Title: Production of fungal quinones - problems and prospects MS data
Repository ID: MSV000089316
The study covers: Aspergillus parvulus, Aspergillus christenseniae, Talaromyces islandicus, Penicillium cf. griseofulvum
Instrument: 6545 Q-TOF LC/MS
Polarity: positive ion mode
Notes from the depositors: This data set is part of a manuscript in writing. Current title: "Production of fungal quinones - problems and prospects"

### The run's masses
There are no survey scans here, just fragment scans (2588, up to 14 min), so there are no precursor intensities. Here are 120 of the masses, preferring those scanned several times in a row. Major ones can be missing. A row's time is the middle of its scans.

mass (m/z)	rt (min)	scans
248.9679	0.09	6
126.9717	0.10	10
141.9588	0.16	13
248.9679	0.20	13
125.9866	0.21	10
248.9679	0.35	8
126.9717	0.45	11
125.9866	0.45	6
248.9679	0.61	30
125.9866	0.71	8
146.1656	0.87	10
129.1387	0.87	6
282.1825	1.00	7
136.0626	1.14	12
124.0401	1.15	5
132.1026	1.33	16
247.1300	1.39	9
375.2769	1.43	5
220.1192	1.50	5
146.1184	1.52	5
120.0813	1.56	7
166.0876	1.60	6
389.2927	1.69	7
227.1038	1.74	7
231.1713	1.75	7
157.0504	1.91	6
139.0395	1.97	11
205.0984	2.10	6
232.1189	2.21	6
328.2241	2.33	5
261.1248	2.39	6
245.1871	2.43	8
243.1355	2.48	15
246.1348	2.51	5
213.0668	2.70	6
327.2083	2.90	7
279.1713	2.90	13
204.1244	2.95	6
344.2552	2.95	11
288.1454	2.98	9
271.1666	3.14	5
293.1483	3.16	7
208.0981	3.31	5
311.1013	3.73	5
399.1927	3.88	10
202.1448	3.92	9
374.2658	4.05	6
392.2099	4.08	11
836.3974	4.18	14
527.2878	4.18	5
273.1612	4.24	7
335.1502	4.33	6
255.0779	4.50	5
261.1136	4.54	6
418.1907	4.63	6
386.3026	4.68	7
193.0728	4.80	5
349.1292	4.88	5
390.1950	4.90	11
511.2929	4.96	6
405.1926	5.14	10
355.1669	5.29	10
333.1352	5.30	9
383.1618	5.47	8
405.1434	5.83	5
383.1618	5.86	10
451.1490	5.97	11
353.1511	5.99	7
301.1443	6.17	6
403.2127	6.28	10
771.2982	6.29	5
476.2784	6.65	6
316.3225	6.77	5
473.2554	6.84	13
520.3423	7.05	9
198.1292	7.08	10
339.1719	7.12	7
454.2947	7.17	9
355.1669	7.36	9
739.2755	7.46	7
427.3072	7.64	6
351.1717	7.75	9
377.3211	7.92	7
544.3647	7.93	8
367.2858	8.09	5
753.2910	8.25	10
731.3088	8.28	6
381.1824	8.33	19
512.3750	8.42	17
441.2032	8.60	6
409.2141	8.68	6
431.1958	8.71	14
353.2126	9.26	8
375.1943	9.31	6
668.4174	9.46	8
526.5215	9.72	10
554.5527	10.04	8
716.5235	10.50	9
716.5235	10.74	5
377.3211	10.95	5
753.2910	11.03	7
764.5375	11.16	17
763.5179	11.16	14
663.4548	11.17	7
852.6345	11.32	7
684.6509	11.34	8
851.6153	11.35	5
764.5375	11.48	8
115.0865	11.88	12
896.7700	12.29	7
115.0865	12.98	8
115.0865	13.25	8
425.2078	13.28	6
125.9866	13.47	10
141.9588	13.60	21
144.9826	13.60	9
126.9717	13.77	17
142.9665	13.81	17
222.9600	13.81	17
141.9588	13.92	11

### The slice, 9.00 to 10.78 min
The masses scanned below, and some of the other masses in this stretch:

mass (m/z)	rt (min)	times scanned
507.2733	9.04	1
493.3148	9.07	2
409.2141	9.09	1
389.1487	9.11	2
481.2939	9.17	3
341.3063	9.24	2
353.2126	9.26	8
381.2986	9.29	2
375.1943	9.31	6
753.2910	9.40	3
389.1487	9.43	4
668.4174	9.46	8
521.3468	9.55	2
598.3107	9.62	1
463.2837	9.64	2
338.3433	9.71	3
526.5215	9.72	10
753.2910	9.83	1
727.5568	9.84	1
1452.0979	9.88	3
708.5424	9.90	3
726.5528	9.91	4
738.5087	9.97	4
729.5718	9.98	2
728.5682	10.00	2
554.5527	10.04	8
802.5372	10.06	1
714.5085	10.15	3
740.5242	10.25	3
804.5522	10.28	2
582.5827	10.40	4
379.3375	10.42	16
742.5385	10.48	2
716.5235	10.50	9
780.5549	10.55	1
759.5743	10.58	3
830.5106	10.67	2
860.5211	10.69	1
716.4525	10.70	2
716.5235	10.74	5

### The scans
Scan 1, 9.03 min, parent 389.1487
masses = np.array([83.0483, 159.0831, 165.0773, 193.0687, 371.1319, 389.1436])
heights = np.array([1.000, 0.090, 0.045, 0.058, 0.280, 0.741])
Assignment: Ion C21H22N2NaO4+, likely [M+Na]+ of C21H22N2O4; structure open. Likely class: Isoindoles and derivatives. Another ion of the same compound would help confirm this.
Peak formulas, by exact mass:
  83.0483 C5H7O+
  389.1436 C21H22N2NaO4+ precursor

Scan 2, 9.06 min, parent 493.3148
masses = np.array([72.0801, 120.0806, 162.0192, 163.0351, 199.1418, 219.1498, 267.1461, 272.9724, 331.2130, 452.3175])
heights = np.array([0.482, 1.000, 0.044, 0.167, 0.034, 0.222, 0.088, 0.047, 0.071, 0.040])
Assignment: By mass alone: 120.0806 C8H10N+, 72.0801 C4H10N+. Formula: undetermined. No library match.

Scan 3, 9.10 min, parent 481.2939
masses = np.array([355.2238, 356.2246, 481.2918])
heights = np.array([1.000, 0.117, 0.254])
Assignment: Ion C28H42NaO5+, likely [M+Na]+ of C28H42O5; structure open.

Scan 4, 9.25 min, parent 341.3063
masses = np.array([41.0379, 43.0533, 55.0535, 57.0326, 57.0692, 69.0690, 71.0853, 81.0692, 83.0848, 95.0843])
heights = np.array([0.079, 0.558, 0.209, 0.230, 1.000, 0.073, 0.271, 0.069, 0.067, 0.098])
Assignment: Ion C21H41O3+, likely [M+H]+ of C21H40O3; structure open.
Chance of each structure for C21H40O3 [M+H]+:
  0.33 Glycidyl stearate, CCCCCCCCCCCCCCCCCC(=O)OCC1CO1
  0.04 oxiran-2-ylmethyl 16-methylheptadecanoate, CC(C)CCCCCCCCCCCCCCC(=O)OCC1CO1
  0.04 oxiran-2-ylmethyl 2-octyldecanoate, CCCCCCCCC(CCCCCCCC)C(=O)OCC1CO1
  0.59 other
Peak formulas, by exact mass:
  41.0379 C3H5+
  43.0533 C3H7+
  55.0535 C4H7+
  57.0326 C3H5O+
  57.0692 C4H9+
  69.0690 C5H9+
  71.0853 C5H11+
  81.0692 C6H9+
  83.0848 C6H11+
  95.0843 C7H11+

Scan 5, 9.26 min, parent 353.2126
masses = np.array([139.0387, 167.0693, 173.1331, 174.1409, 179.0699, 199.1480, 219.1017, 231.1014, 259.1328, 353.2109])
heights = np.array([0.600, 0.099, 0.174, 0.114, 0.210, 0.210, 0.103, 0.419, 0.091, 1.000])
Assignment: Ion C23H29O3+, likely [M+H]+ of C23H28O3; structure open.
Chance of each structure for C23H28O3 [M+H]+:
  0.26 Citreomontanin, CC=C(C)C=C(C)C=C(C)C=CC=CC=Cc1oc(=O)cc(OC)c1C
  0.19 Citreoviripyrone A, COc1cc(=O)oc(C=CC=CC2C(C)C3(C)C=C(C)C=C(C)C23)c1C
  0.04 CCC=C(C)C=C(C)C=CC=CC=CC=Cc1oc(=O)cc(OC)c1C
  0.51 other
Peak formulas, by exact mass:
  139.0387 C7H7O3+
  167.0693 C9H11O3+
  179.0699 C10H11O3+
  199.1480 C15H19+
  219.1017 C13H15O3+
  231.1014 C14H15O3+
  259.1328 C16H19O3+ loss of C7H10
  353.2109 C23H29O3+ precursor

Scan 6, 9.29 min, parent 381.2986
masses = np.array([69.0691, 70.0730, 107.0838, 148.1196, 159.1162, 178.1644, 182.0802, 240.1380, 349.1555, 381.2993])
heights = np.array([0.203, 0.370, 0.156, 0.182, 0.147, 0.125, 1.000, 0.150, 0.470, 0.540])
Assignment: By mass alone: 159.1162 C12H15+, 69.0691 C5H9+. Formula: undetermined. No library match.

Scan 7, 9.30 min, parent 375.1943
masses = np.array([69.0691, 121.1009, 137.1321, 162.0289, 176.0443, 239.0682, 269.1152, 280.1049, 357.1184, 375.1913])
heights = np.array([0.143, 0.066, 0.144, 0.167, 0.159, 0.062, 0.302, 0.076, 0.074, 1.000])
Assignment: Comes out with scan 5, and together they fit one molecule, C23H28O3, as [M+H]+ there and [M+Na]+ here. So this ion is probably C23H28NaO3+.
Peak formulas, by exact mass:
  69.0691 C5H9+
  121.1009 C9H13+
  137.1321 C10H17+
  162.0289 C7H7NaO3+•
  176.0443 C8H9NaO3+•
  239.0682 C13H12NaO3+
  280.1049 C16H17NaO3+•
  375.1913 C23H28NaO3+ precursor

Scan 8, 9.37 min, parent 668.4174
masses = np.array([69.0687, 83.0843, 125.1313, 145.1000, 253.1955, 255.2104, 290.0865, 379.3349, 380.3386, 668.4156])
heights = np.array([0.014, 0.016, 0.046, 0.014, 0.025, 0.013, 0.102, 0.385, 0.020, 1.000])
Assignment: By mass alone: 125.1313 C9H17+. Tentative formulas, best first: C39H58NO8+, score 0.20; C37H59NNaO8+, score 0.08. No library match.

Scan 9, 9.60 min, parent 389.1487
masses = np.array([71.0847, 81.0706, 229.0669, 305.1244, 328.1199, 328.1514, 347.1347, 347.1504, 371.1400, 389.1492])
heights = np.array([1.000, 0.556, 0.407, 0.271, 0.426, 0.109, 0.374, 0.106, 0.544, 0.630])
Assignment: Losses from the precursor: C2H2O to 347.1347. By mass alone: 71.0847 C5H11+. Formula: undetermined. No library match.

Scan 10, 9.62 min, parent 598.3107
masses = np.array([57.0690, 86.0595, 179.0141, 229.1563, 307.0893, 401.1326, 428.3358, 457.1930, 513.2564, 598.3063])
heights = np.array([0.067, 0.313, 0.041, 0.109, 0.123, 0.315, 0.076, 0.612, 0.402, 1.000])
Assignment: By mass alone: 86.0595 C4H8NO+, 57.0690 C4H9+. Formula: undetermined. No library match.

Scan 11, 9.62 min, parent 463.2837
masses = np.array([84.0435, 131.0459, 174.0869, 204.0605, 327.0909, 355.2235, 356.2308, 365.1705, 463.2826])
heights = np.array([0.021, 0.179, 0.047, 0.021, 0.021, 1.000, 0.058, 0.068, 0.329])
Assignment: Ion C28H40NaO4+, likely [M+Na]+ of C28H40O4; structure open.
Chance of each structure for C28H40O4 [M+Na]+:
  0.48 Jiangxienone, CC(C)C(C)C=CC(C)C1CCC2C(=CC(=O)OC3(C)CCC=CC3=O)C(=O)CCC21C
  0.52 other
Peak formulas, by exact mass:
  131.0459 C7H8NaO+
  355.2235 C21H32NaO3+
  365.1705 C21H26NaO4+ loss of C7H14
  463.2826 C28H40NaO4+ precursor

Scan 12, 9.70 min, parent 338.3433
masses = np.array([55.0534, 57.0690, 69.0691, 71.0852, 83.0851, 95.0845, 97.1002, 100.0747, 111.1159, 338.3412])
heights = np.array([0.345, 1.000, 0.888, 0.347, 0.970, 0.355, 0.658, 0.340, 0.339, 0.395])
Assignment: FA 22:1 amide, C22H43NO, [M+H]+ (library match). Compound class: fatty acid amide.
Peak formulas, by exact mass:
  55.0534 C4H7+
  57.0690 C4H9+
  69.0691 C5H9+
  71.0852 C5H11+
  83.0851 C6H11+
  95.0845 C7H11+
  97.1002 C7H13+
  100.0747 C5H10NO+
  111.1159 C8H15+
  338.3412 C22H44NO+ precursor

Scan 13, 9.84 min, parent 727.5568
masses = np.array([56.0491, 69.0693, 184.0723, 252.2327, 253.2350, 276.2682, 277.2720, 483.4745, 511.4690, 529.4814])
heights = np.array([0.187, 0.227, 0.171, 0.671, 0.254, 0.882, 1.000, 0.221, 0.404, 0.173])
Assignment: Ion formula C41H76NO9+; adduct and structure open. What was isolated is the M+1 isotope of that ion.

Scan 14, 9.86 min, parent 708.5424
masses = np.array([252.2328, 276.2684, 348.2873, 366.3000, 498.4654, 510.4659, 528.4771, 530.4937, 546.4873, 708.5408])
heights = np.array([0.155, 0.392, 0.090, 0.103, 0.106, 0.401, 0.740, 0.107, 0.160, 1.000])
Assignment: Tentatively the lipid HexCer 35:4;O2 (C41H73NO8, [M+H]+).
Peak formulas, by exact mass:
  252.2328 C16H30NO+
  276.2684 C19H34N+
  348.2873 C22H38NO2+
  366.3000 C22H40NO3+
  498.4654 C34H60NO+
  510.4659 C35H60NO+
  528.4771 C35H62NO2+
  530.4937 C35H64NO2+
  546.4873 C35H64NO3+
  708.5408 C41H74NO8+ precursor

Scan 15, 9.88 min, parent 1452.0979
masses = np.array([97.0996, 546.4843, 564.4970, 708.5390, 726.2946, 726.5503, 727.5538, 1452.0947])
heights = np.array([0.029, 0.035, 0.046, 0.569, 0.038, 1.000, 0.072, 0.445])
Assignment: Best ion formula, uncertain: C82H151N2O18+. Another ion of the same compound would help confirm this. Some main peaks are unassigned, so the spectrum may be mixed.

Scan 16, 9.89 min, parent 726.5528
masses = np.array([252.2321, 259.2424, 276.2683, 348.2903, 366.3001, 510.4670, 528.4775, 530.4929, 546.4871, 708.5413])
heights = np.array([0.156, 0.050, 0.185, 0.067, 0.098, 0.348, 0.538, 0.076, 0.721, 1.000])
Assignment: Likely the lipid HexCer 35:3;O3 (C41H75NO9, [M+H]+).
Peak formulas, by exact mass:
  252.2321 C16H30NO+
  259.2424 C19H31+
  276.2683 C19H34N+
  348.2903 C22H38NO2+
  366.3001 C22H40NO3+
  528.4775 C35H62NO2+
  530.4929 C35H64NO2+
  546.4871 C35H64NO3+
  708.5413 C41H74NO8+ loss of H2O

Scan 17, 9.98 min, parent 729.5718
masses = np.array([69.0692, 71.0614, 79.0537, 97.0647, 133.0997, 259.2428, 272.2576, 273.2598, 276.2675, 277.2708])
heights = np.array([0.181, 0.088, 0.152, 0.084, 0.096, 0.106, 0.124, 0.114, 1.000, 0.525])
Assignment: Likely the lipid HexCer 35:2;O3 (C41H77NO9, [M+H]+). What was isolated is the M+1 isotope of that ion.

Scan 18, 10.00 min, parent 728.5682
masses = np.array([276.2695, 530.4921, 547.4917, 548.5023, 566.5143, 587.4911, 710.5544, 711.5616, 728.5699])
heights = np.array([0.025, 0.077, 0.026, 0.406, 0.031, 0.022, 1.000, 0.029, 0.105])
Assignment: Ion C41H78NO9+, likely [M+H]+ of C41H77NO9; structure open. Likely class: Sphingolipids.
Peak formulas, by exact mass:
  530.4921 C35H64NO2+
  548.5023 C35H66NO3+
  710.5544 C41H76NO8+ loss of H2O
  728.5699 C41H78NO9+ precursor

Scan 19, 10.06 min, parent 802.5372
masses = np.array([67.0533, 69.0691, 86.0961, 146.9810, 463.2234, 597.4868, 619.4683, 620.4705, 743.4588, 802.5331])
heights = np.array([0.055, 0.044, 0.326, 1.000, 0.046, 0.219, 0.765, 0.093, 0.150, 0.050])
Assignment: Ion C44H78NNaO8P+, likely [M+Na]+ of C44H78NO8P; structure open. Likely class: Glycerophospholipids.
Peak formulas, by exact mass:
  67.0533 C5H7+
  69.0691 C5H9+
  86.0961 C5H12N+
  146.9810 C2H5NaO4P+
  463.2234 C25H36O6P+
  743.4588 C41H69NaO8P+ loss of C3H9N
  802.5331 C44H78NNaO8P+ precursor

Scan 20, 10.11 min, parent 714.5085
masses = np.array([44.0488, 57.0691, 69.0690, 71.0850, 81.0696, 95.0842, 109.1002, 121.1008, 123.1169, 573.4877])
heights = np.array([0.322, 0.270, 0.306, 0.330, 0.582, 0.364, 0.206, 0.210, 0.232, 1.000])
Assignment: Level 3: PE 34:3 | C39H72NO8P | [M+H]+.
Peak formulas, by exact mass:
  44.0488 C2H6N+
  57.0691 C4H9+
  69.0690 C5H9+
  71.0850 C5H11+
  81.0696 C6H9+
  109.1002 C8H13+
  121.1008 C9H13+
  123.1169 C9H15+
  573.4877 C37H65O4+

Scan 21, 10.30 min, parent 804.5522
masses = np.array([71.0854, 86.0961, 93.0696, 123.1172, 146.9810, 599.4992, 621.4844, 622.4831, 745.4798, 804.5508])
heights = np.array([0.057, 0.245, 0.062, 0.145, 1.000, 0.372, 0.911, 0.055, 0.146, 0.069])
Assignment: Ion C44H80NNaO8P+, likely [M+Na]+ of C44H80NO8P; structure open. Likely class: Glycerophospholipids.
Peak formulas, by exact mass:
  71.0854 C5H11+
  86.0961 C5H12N+
  93.0696 C7H9+
  123.1172 C9H15+
  146.9810 C2H5NaO4P+
  745.4798 C41H71NaO8P+ loss of C3H9N
  804.5508 C44H80NNaO8P+ precursor

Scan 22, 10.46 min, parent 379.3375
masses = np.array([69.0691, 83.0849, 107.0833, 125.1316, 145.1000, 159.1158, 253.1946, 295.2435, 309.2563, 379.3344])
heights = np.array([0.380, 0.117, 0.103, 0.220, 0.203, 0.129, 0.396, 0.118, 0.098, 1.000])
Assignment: [M+H-H2O]+ of C28H44O; best candidate, uncertain: Ergosterol, CC(C)C(C)C=CC(C)C1CCC2C3=CC=C4CC(O)CCC4(C)C3CCC21C. Likely class: Steroids and steroid derivatives.
Chance of each structure for C28H44O [M+H-H2O]+:
  0.68 Ergosterol, CC(C)C(C)C=CC(C)C1CCC2C3=CC=C4CC(O)CCC4(C)C3CCC21C
  0.32 other
Peak formulas, by exact mass:
  69.0691 C5H9+
  83.0849 C6H11+
  125.1316 C9H17+
  145.1000 C11H13+
  159.1158 C12H15+
  253.1946 C19H25+
  309.2563 C23H33+ loss of C5H10
  379.3344 C28H43+ precursor

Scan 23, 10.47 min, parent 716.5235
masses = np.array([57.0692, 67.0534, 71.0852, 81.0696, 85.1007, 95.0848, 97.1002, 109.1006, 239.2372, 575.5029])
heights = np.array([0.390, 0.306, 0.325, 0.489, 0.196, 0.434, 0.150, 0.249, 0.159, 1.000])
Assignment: [M+H]+ of PE 34:2, C39H74NO8P (rule-based lipid annotation).
Peak formulas, by exact mass:
  57.0692 C4H9+
  67.0534 C5H7+
  71.0852 C5H11+
  81.0696 C6H9+
  85.1007 C6H13+
  95.0848 C7H11+
  97.1002 C7H13+
  109.1006 C8H13+
  239.2372 C16H31O+
  575.5029 C37H67O4+

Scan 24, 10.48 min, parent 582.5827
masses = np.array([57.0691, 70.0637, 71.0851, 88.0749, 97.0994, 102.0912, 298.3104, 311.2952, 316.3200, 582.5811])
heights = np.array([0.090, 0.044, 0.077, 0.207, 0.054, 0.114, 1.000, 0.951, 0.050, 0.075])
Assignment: Ion formula C37H76NO3+; adduct and structure open.
Peak formulas, by exact mass:
  57.0691 C4H9+
  71.0851 C5H11+
  298.3104 C19H40NO+
  311.2952 C20H39O2+
  316.3200 C19H42NO2+
  582.5811 C37H76NO3+ precursor

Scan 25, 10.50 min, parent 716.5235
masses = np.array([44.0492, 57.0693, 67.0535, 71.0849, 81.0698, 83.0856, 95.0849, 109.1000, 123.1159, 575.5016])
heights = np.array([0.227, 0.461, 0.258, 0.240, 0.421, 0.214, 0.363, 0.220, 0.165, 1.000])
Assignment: [M+H]+ of PE 34:2, C39H74NO8P (rule-based lipid annotation).
Peak formulas, by exact mass:
  44.0492 C2H6N+
  57.0693 C4H9+
  67.0535 C5H7+
  71.0849 C5H11+
  81.0698 C6H9+
  83.0856 C6H11+
  95.0849 C7H11+
  109.1000 C8H13+
  123.1159 C9H15+
  575.5016 C37H67O4+

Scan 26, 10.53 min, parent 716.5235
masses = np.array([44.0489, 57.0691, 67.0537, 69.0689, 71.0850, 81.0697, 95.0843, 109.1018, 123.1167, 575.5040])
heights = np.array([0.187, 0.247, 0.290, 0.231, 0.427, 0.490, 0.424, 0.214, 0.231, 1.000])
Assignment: phosphatidylethanolamine; PE 34:2; C39H74NO8P; [M+H]+.
Peak formulas, by exact mass:
  44.0489 C2H6N+
  57.0691 C4H9+
  67.0537 C5H7+
  69.0689 C5H9+
  71.0850 C5H11+
  81.0697 C6H9+
  95.0843 C7H11+
  109.1018 C8H13+
  123.1167 C9H15+
  575.5040 C37H67O4+

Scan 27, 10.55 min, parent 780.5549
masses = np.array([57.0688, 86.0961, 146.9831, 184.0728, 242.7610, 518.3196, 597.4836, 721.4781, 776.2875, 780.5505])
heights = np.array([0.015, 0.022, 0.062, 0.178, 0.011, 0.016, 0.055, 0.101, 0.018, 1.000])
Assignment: Ion formula C42H80NNaO8P+; adduct and structure open. Likely class: Glycerophospholipids.
Peak formulas, by exact mass:
  57.0688 C4H9+
  86.0961 C5H12N+
  146.9831 C4H4O4P+
  721.4781 C39H71NaO8P+ loss of C3H9N
  780.5505 C42H80NNaO8P+ precursor

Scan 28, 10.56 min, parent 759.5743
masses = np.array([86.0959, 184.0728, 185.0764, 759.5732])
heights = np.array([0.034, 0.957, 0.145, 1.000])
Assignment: Likely the lipid PC 34:2 (C42H80NO8P, [M+H]+). What was isolated is the M+1 isotope of that ion.

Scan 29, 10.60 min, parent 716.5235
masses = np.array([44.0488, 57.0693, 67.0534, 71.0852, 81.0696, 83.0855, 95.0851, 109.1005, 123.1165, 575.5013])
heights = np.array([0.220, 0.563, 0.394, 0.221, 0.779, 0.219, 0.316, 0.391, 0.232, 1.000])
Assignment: Level 3: PE 34:2 | C39H74NO8P | [M+H]+.
Peak formulas, by exact mass:
  44.0488 C2H6N+
  57.0693 C4H9+
  67.0534 C5H7+
  71.0852 C5H11+
  81.0696 C6H9+
  83.0855 C6H11+
  95.0851 C7H11+
  109.1005 C8H13+
  123.1165 C9H15+
  575.5013 C37H67O4+

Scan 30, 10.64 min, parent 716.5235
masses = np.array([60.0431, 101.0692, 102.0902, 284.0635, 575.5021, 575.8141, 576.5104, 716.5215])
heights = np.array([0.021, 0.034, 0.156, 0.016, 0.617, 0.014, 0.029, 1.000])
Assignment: Fragments are those of a phosphatidylethanolamine. Mass fits PE 34:2, C39H74NO8P, as [M+H]+.
Peak formulas, by exact mass:
  102.0902 C5H12NO+
  575.5021 C37H67O4+
  576.5104 C33H71NO4P+
  716.5215 C39H75NO8P+ precursor

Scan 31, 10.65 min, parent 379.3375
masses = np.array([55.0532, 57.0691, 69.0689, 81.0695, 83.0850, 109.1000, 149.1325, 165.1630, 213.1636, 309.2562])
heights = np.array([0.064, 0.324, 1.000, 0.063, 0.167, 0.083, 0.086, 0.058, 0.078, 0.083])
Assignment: Ion formula C28H43+; adduct and structure open. Likely class: Steroids and steroid derivatives.
Chance of each structure:
  0.26 Ergosterol, CC(C)C(C)C=CC(C)C1CCC2C3=CC=C4CC(O)CCC4(C)C3CCC21C as [M+H-H2O]+
  0.08 CC(C)C(C)C=CC(C)C1CCC2C3C(O)C=C4CC(O)CCC4(C)C3CCC12C as [M+H-2H2O]+
  0.04 CC1=C(C=CC2=CCCC3(C)C2CCC3C(C)C=CC(C)C(C)C)CC(O)CC1 as [M+H-H2O]+
  0.03 ergosta-7,22-diene-3beta,6beta-diol, CC(C)C(C)C=CC(C)C1CCC2C3=CC(O)C4CC(O)CCC4(C)C3CCC21C as [M+H-2H2O]+
  0.59 other
Peak formulas, by exact mass:
  55.0532 C4H7+
  57.0691 C4H9+
  69.0689 C5H9+
  81.0695 C6H9+
  83.0850 C6H11+
  109.1000 C8H13+
  149.1325 C11H17+
  165.1630 C12H21+
  213.1636 C16H21+
  309.2562 C23H33+ loss of C5H10

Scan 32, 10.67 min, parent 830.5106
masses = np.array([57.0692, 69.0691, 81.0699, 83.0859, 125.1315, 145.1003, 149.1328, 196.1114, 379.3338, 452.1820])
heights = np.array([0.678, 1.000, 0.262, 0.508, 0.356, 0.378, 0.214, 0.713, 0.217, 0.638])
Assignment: By mass alone: 149.1328 C11H17+, 145.1003 C11H13+, 125.1315 C9H17+, 83.0859 C6H11+, 81.0699 C6H9+, 69.0691 C5H9+, 57.0692 C4H9+. Formula: undetermined. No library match.

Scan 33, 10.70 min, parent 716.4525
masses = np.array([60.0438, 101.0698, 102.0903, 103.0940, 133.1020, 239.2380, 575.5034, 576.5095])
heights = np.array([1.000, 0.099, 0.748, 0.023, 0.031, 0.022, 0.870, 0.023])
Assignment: By mass alone: 101.0698 C4H9N2O+, 60.0438 C2H6NO+. Formula: undetermined. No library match.

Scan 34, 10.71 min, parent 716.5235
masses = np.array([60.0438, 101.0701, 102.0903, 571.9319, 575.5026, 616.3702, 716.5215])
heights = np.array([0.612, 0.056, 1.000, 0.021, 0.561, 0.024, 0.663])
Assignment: Lipid: PE 34:2 (C39H74NO8P, [M+H]+).
Peak formulas, by exact mass:
  60.0438 C2H6NO+
  102.0903 C5H12NO+
  575.5026 C37H67O4+
  716.5215 C39H75NO8P+ precursor

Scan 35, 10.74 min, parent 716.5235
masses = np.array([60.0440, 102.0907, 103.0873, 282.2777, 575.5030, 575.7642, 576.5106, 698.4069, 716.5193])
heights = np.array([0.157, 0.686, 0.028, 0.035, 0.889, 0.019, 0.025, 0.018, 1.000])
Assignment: PE 34:2, C39H74NO8P, [M+H]+; phosphatidylethanolamine by its class-specific fragments.
Peak formulas, by exact mass:
  60.0440 C2H6NO+
  102.0907 C5H12NO+
  575.5030 C37H67O4+
  716.5193 C39H75NO8P+ precursor

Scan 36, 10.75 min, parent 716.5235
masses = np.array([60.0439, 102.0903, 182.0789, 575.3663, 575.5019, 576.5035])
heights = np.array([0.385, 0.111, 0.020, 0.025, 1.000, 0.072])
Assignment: Lipid: PE 34:2 (C39H74NO8P, [M+H]+). Only the total of carbons and double bonds is known.
Peak formulas, by exact mass:
  60.0439 C2H6NO+
  102.0903 C5H12NO+
  575.5019 C37H67O4+

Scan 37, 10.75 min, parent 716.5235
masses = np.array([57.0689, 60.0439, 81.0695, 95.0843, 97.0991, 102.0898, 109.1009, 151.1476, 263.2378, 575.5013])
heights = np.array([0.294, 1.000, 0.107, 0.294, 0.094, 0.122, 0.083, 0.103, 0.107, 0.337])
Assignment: PE 34:2, C39H74NO8P, [M+H]+; phosphatidylethanolamine by its class-specific fragments.
Peak formulas, by exact mass:
  57.0689 C4H9+
  60.0439 C2H6NO+
  81.0695 C6H9+
  95.0843 C7H11+
  109.1009 C8H13+
  151.1476 C11H19+
  575.5013 C37H67O4+

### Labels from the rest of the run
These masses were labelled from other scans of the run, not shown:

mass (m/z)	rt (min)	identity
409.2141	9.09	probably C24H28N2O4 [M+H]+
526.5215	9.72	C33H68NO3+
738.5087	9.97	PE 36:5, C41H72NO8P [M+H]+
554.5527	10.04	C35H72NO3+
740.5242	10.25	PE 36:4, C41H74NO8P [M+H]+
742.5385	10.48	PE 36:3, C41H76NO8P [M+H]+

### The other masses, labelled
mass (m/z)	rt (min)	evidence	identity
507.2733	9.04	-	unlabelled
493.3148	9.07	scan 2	unlabelled
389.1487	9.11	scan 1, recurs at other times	probably C21H22N2O4 [M+Na]+ (perhaps background, or a peak's tail)
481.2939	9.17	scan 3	probably C28H42O5 [M+Na]+
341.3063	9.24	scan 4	probably C21H40O3 [M+H]+
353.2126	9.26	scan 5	probably C23H28O3 [M+H]+
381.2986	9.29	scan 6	unlabelled
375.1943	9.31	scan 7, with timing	probably [M+Na]+ of the molecule that gives 353.2126 (C23H28O3)
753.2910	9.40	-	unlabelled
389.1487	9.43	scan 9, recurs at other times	unlabelled (perhaps background, or a peak's tail)
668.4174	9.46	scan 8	unlabelled
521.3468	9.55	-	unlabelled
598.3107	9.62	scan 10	unlabelled
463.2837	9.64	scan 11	probably C28H40O4 [M+Na]+
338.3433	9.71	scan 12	putatively FA 22:1 amide, C22H43NO [M+H]+, usually a lab contaminant
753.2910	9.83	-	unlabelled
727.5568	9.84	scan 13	perhaps an isotope peak of C41H76NO9+
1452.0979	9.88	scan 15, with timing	probably [2M+H]+ of the molecule that gives 726.5528 (likely HexCer 35:3;O3)
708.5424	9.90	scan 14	tentatively HexCer 35:4;O2, C41H73NO8 [M+H]+
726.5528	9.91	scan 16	likely HexCer 35:3;O3, C41H75NO9 [M+H]+
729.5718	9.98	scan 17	perhaps an isotope peak of C41H78NO9+
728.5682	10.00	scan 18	probably C41H77NO9 [M+H]+
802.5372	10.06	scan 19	probably C44H78NO8P [M+Na]+
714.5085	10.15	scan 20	PE 34:3, C39H72NO8P [M+H]+
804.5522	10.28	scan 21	probably C44H80NO8P [M+Na]+
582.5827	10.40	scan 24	C37H76NO3+
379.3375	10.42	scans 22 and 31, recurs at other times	tentatively Ergosterol, C28H44O [M+H-H2O]+ (perhaps background, or a peak's tail)
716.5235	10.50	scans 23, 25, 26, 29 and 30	PE 34:2, C39H74NO8P [M+H]+
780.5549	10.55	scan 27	C42H80NNaO8P+
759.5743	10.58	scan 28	perhaps an isotope peak of C42H81NO8P+
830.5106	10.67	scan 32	unlabelled
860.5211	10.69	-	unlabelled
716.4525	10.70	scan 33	unlabelled
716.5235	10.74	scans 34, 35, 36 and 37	PE 34:2, C39H74NO8P [M+H]+

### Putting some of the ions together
- At 9.26 min, 2 masses probably come from one molecule, C23H28O3: 353.2126 [M+H]+ and 375.1943 [M+Na]+.
- At 9.91 min, 2 masses probably come from one molecule, likely HexCer 35:3;O3 (C41H75NO9): 726.5528 [M+H]+ and 1452.0979 [2M+H]+.